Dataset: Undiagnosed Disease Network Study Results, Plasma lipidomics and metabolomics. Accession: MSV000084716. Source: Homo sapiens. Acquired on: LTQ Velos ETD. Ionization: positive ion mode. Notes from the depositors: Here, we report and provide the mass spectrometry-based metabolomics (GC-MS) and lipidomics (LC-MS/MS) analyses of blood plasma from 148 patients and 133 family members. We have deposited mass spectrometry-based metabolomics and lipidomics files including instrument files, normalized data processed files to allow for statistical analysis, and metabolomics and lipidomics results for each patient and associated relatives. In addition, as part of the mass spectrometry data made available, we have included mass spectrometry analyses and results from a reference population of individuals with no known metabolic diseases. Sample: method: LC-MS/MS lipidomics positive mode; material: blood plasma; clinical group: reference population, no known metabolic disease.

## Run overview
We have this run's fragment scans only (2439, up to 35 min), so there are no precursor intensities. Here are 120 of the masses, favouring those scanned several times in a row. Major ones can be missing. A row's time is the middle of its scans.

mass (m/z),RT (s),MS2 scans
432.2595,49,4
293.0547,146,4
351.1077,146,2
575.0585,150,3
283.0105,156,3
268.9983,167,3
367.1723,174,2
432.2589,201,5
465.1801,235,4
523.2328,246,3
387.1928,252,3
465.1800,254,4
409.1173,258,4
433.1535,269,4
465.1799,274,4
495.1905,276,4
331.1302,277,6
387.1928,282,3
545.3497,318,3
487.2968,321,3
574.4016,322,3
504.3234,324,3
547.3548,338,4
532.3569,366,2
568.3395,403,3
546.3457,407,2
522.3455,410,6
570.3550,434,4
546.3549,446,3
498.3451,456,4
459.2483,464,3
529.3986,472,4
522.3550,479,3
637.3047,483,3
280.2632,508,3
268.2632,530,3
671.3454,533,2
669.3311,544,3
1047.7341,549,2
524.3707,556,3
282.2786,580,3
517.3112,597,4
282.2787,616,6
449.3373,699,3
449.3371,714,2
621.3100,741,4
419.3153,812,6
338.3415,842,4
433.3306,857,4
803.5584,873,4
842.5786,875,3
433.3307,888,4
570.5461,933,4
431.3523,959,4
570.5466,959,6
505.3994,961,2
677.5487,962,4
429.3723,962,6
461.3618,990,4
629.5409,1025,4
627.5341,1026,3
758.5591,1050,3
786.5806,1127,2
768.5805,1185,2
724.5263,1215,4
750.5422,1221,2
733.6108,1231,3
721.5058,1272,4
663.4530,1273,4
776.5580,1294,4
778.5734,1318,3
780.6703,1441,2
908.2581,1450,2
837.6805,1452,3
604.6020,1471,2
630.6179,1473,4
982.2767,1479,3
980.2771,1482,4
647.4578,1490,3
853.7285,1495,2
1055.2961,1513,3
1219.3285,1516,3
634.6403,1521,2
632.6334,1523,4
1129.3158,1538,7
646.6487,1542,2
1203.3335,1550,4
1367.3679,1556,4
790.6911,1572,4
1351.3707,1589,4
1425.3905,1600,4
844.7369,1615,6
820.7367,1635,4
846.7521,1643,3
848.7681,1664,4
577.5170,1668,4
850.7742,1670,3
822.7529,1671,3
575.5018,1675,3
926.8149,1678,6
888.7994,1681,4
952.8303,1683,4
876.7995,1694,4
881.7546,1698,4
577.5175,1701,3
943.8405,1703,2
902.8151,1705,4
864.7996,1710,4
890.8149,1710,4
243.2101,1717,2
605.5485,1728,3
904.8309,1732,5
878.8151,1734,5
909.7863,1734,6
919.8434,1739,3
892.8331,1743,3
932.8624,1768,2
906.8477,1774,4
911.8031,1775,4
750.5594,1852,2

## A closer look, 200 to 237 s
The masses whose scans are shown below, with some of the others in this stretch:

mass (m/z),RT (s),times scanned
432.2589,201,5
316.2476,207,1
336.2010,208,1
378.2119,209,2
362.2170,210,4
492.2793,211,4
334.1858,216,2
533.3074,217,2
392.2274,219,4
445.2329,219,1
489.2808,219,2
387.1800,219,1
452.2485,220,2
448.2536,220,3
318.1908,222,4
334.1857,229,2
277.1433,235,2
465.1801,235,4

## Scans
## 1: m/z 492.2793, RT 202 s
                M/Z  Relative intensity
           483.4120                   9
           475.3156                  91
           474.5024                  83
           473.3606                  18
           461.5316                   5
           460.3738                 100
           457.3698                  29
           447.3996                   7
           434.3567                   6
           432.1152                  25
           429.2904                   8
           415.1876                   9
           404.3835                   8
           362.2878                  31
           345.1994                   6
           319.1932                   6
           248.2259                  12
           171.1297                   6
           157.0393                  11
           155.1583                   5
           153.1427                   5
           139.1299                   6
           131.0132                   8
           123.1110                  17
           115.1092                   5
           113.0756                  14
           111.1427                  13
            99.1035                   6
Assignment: The ion is C23H42NO10+. This scan alone may not settle the call. Some main peaks are unassigned, so the spectrum may be mixed.

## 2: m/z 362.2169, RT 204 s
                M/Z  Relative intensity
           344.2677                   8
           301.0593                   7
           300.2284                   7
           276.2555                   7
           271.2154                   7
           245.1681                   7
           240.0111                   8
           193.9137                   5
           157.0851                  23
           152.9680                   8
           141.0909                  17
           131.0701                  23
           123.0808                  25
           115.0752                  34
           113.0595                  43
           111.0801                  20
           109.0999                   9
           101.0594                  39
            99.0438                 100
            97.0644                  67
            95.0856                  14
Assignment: Likely formula C17H28O7 ([M+NH4]+, ion C17H32NO7+). (p = 0.79).
Fragment ions: 157.0851: C8H13O3+; 141.0909: C8H13O2+; 131.0701: C6H11O3+; 123.0808: C8H11O+; 115.0752: C6H11O2+; 113.0595: C6H9O2+; 111.0801: C7H11O+; 101.0594: C5H9O2+; 99.0438: C5H7O2+; 97.0644: C6H9O+; 95.0856: C7H11+

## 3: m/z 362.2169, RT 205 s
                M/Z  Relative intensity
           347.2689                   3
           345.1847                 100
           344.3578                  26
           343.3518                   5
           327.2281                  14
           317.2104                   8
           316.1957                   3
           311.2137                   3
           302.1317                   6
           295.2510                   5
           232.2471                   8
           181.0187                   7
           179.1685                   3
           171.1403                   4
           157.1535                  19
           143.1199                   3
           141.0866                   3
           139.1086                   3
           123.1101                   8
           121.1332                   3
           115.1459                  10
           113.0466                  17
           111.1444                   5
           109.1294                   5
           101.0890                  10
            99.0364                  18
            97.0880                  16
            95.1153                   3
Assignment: The ion is C17H32NO7+. This scan alone may not settle the call. Some main peaks are unassigned, so the spectrum may be mixed.

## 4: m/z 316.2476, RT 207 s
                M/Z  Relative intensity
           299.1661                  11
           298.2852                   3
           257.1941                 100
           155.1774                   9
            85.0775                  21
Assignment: Ion formula probably C17H34NO4+. Some main peaks are unassigned, so the spectrum may be mixed.

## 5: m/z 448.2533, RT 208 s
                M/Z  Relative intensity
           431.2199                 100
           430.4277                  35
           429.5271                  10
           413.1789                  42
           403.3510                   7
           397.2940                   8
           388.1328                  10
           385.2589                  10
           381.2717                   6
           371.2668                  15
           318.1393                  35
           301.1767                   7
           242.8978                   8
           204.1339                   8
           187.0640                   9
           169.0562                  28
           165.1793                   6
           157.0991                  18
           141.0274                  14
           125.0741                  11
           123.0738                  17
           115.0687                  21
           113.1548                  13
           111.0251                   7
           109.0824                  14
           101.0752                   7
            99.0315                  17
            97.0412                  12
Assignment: Ion formula probably C21H38NO9+. This scan alone may not settle the call. Some main peaks are unassigned, so the spectrum may be mixed.

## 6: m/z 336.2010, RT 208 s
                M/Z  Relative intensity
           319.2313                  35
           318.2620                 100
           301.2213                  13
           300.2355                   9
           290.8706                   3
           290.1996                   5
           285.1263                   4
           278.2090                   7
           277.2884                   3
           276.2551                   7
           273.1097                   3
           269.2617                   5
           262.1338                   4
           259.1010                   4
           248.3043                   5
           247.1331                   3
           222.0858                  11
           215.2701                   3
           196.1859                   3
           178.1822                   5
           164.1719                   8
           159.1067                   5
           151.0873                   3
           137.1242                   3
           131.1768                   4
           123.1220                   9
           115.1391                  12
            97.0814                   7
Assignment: Ion formula probably C15H30NO7+. This scan alone may not settle the call.

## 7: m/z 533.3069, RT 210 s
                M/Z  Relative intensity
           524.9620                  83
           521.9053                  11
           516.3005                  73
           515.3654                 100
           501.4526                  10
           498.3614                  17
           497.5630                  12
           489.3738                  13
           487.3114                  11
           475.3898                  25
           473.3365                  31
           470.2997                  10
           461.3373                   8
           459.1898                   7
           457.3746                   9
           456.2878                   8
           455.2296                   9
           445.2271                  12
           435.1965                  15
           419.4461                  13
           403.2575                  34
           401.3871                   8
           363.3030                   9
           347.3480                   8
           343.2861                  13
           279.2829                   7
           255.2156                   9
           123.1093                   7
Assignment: Ion formula probably C25H45N2O10+. Another ion of the same compound would help confirm this.

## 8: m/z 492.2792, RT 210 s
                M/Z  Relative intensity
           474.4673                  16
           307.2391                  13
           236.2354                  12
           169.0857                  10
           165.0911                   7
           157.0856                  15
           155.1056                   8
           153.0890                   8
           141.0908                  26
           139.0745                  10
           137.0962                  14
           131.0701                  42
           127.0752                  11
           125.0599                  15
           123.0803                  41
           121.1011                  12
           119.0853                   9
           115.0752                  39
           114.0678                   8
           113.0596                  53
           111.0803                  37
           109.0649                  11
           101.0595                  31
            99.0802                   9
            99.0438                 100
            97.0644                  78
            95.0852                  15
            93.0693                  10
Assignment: The ion is C23H42NO10+. (p = 0.95).
Fragment ions: 169.0857: C9H13O3+; 165.0911: C10H13O2+; 157.0856: C8H13O3+; 155.1056: C9H15O2+; 141.0908: C8H13O2+; 139.0745: C8H11O2+; 137.0962: C9H13O+; 131.0701: C6H11O3+; 127.0752: C7H11O2+; 125.0599: C7H9O2+; 123.0803: C8H11O+; 121.1011: C9H13+; 119.0853: C9H11+; 115.0752: C6H11O2+; 113.0596: C6H9O2+; 111.0803: C7H11O+; 109.0649: C7H9O+; 101.0595: C5H9O2+; 99.0802: C6H11O+; 99.0438: C5H7O2+; 97.0644: C6H9O+; 95.0852: C7H11+; 93.0693: C7H9+

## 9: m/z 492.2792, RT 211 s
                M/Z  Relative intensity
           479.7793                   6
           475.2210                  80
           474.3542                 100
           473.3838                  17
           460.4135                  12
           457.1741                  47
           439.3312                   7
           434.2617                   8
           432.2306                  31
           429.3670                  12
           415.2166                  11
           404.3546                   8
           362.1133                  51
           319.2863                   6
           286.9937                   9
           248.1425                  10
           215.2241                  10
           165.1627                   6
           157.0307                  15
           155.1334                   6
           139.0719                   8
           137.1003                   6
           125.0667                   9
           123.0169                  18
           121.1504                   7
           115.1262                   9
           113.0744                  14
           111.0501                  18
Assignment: The ion is C23H42NO10+. This scan alone may not settle the call. Some main peaks are unassigned, so the spectrum may be mixed.

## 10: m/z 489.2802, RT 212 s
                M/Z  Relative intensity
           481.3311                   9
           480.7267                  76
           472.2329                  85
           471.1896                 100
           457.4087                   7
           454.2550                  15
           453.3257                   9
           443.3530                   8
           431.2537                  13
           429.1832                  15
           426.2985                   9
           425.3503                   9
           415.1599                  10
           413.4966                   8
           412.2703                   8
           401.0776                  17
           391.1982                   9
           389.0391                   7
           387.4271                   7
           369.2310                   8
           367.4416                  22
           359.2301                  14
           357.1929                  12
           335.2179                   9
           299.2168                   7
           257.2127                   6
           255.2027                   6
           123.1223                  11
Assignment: Ion formula probably C26H42NaO7+. This scan alone may not settle the call. Some main peaks are unassigned, so the spectrum may be mixed.

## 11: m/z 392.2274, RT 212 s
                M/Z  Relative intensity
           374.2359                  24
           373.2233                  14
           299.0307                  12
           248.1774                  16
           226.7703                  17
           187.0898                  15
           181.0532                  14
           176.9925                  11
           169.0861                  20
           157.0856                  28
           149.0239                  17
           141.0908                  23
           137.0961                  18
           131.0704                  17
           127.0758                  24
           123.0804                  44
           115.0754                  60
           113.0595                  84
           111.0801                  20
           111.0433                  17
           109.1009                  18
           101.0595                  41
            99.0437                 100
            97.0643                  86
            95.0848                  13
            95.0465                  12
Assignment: Ion formula probably C18H34NO8+. (p = 0.64).
Fragment ions: 248.1774: C16H24O2+•; 169.0861: C9H13O3+; 157.0856: C8H13O3+; 149.0239: C8H5O3+; 141.0908: C8H13O2+; 137.0961: C9H13O+; 131.0704: C6H11O3+; 127.0758: C7H11O2+; 123.0804: C8H11O+; 115.0754: C6H11O2+; 113.0595: C6H9O2+; 111.0801: C7H11O+; 111.0433: C6H7O2+; 109.1009: C8H13+; 101.0595: C5H9O2+; 99.0437: C5H7O2+; 97.0643: C6H9O+; 95.0848: C7H11+

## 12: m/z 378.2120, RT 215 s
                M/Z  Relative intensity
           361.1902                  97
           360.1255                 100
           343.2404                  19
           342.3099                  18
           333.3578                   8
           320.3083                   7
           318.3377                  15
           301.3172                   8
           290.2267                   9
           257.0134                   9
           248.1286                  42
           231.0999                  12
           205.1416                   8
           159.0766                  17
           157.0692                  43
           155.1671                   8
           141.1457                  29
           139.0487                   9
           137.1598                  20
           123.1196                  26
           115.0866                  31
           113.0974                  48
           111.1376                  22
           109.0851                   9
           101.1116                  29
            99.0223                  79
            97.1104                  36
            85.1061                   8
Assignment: Fragments with one fitting formula: 159.0766 C6H11N2O3+, 115.0866 C5H11N2O+. Formula: undetermined. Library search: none.

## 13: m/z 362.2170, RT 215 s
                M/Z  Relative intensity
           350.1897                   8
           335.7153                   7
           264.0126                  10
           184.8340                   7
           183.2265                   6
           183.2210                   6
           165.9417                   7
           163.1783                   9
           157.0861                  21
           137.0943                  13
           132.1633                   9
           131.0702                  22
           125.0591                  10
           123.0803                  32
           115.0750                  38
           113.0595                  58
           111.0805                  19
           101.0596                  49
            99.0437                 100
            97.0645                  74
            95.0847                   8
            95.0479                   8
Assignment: Likely formula C17H28O7 ([M+NH4]+, ion C17H32NO7+). (p = 0.78).
Fragment ions: 157.0861: C8H13O3+; 131.0702: C6H11O3+; 125.0591: C7H9O2+; 123.0803: C8H11O+; 115.0750: C6H11O2+; 113.0595: C6H9O2+; 111.0805: C7H11O+; 101.0596: C5H9O2+; 99.0437: C5H7O2+; 97.0645: C6H9O+; 95.0847: C7H11+

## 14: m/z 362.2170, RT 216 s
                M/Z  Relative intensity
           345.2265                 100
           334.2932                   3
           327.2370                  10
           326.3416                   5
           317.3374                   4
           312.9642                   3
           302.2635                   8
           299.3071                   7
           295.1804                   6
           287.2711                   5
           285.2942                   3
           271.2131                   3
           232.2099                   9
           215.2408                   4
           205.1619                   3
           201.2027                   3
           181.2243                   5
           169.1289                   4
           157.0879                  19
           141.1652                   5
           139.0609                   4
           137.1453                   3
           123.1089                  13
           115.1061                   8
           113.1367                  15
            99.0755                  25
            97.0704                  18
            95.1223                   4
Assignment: The ion is C17H32NO7+. This scan alone may not settle the call. Some main peaks are unassigned, so the spectrum may be mixed.

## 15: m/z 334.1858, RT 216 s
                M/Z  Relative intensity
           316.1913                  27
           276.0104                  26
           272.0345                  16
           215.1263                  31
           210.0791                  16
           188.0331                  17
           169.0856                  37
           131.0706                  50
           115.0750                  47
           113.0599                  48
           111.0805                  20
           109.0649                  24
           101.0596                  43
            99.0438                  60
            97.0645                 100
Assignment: Likely formula C15H24O7 ([M+NH4]+, ion C15H28NO7+). This scan alone may not settle the call. (p = 0.75).
Fragment ions: 169.0856: C9H13O3+ (loss of C6H15NO4); 131.0706: C6H11O3+; 115.0750: C6H11O2+; 113.0599: C6H9O2+; 111.0805: C7H11O+; 109.0649: C7H9O+; 101.0596: C5H9O2+; 99.0438: C5H7O2+; 97.0645: C6H9O+

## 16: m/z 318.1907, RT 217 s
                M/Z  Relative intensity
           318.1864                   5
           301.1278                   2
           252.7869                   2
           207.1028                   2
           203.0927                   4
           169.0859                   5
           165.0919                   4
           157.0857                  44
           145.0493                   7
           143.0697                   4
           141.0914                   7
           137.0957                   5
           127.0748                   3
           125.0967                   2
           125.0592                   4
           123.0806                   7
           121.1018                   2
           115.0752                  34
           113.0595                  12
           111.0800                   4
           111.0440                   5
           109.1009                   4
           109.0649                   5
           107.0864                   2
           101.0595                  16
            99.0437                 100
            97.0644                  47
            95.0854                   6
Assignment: The ion is C15H28NO6+. (p = 0.99).
Fragment ions: 169.0859: C9H13O3+ (loss of C6H15NO3); 157.0857: C8H13O3+ (loss of C7H15NO3); 145.0493: C6H9O4+ (loss of C9H19NO2); 141.0914: C8H13O2+ (loss of C7H15NO4); 137.0957: C9H13O+ (loss of C6H15NO5); 125.0592: C7H9O2+ (loss of C8H19NO4); 123.0806: C8H11O+ (loss of C7H17NO5); 115.0752: C6H11O2+; 113.0595: C6H9O2+; 111.0800: C7H11O+; 111.0440: C6H7O2+; 109.0649: C7H9O+; 101.0595: C5H9O2+; 99.0437: C5H7O2+; 97.0644: C6H9O+; 95.0854: C7H11+

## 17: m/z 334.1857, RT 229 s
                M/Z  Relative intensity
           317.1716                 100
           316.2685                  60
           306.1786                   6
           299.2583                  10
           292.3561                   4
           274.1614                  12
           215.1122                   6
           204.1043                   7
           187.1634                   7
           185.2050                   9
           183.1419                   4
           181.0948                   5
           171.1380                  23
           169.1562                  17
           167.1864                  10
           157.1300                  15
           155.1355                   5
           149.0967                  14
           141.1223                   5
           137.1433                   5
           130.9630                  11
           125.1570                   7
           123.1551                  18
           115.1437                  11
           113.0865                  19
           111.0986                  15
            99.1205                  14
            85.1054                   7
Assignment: The ion is C15H28NO7+. This scan alone may not settle the call. Some main peaks are unassigned, so the spectrum may be mixed.

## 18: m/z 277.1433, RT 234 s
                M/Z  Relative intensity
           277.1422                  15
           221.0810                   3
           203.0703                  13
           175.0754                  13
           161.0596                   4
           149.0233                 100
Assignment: Likely formula C16H20O4 ([M+H]+, ion C16H21O4+). (p = 0.70).
Fragment ions: 277.1422: C16H21O4+ precursor; 203.0703: C12H11O3+ (loss of C4H10O); 175.0754: C11H11O2+ (loss of C5H10O2); 149.0233: C8H5O3+ (loss of C8H16O)

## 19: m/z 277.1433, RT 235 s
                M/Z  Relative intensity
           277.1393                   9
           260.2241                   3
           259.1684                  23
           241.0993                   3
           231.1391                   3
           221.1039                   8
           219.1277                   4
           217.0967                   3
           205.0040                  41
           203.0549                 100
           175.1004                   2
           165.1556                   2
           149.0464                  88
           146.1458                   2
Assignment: The ion is C16H21O4+. This scan alone may not settle the call. Some main peaks are unassigned, so the spectrum may be mixed.

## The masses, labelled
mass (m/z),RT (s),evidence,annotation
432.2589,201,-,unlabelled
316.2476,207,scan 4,tentatively C17H34NO4+ (the spectrum may be mixed)
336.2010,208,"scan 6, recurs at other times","tentatively C15H30NO7+ (perhaps background, or a peak's tail)"
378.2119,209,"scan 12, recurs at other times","unlabelled (perhaps background, or a peak's tail)"
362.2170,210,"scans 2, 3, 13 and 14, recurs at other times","probably C17H28O7 [M+NH4]+ (perhaps background, or a peak's tail)"
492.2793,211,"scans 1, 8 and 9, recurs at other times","probably C23H42NO10+ (the spectrum may be mixed) (perhaps background, or a peak's tail)"
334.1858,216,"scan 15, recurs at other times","probably C15H24O7 [M+NH4]+ (perhaps background, or a peak's tail)"
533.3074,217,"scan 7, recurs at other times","tentatively C25H45N2O10+ (perhaps background, or a peak's tail)"
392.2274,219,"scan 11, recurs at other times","tentatively C18H34NO8+ (perhaps background, or a peak's tail)"
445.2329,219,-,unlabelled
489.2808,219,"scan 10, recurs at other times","tentatively C26H42NaO7+ (the spectrum may be mixed) (perhaps background, or a peak's tail)"
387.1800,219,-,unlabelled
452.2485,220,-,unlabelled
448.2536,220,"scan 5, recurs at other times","tentatively C21H38NO9+ (the spectrum may be mixed) (perhaps background, or a peak's tail)"
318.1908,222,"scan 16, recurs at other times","C15H28NO6+ (perhaps background, or a peak's tail)"
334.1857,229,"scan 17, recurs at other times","probably C15H28NO7+ (the spectrum may be mixed) (perhaps background, or a peak's tail)"
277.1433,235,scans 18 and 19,probably C16H20O4 [M+H]+
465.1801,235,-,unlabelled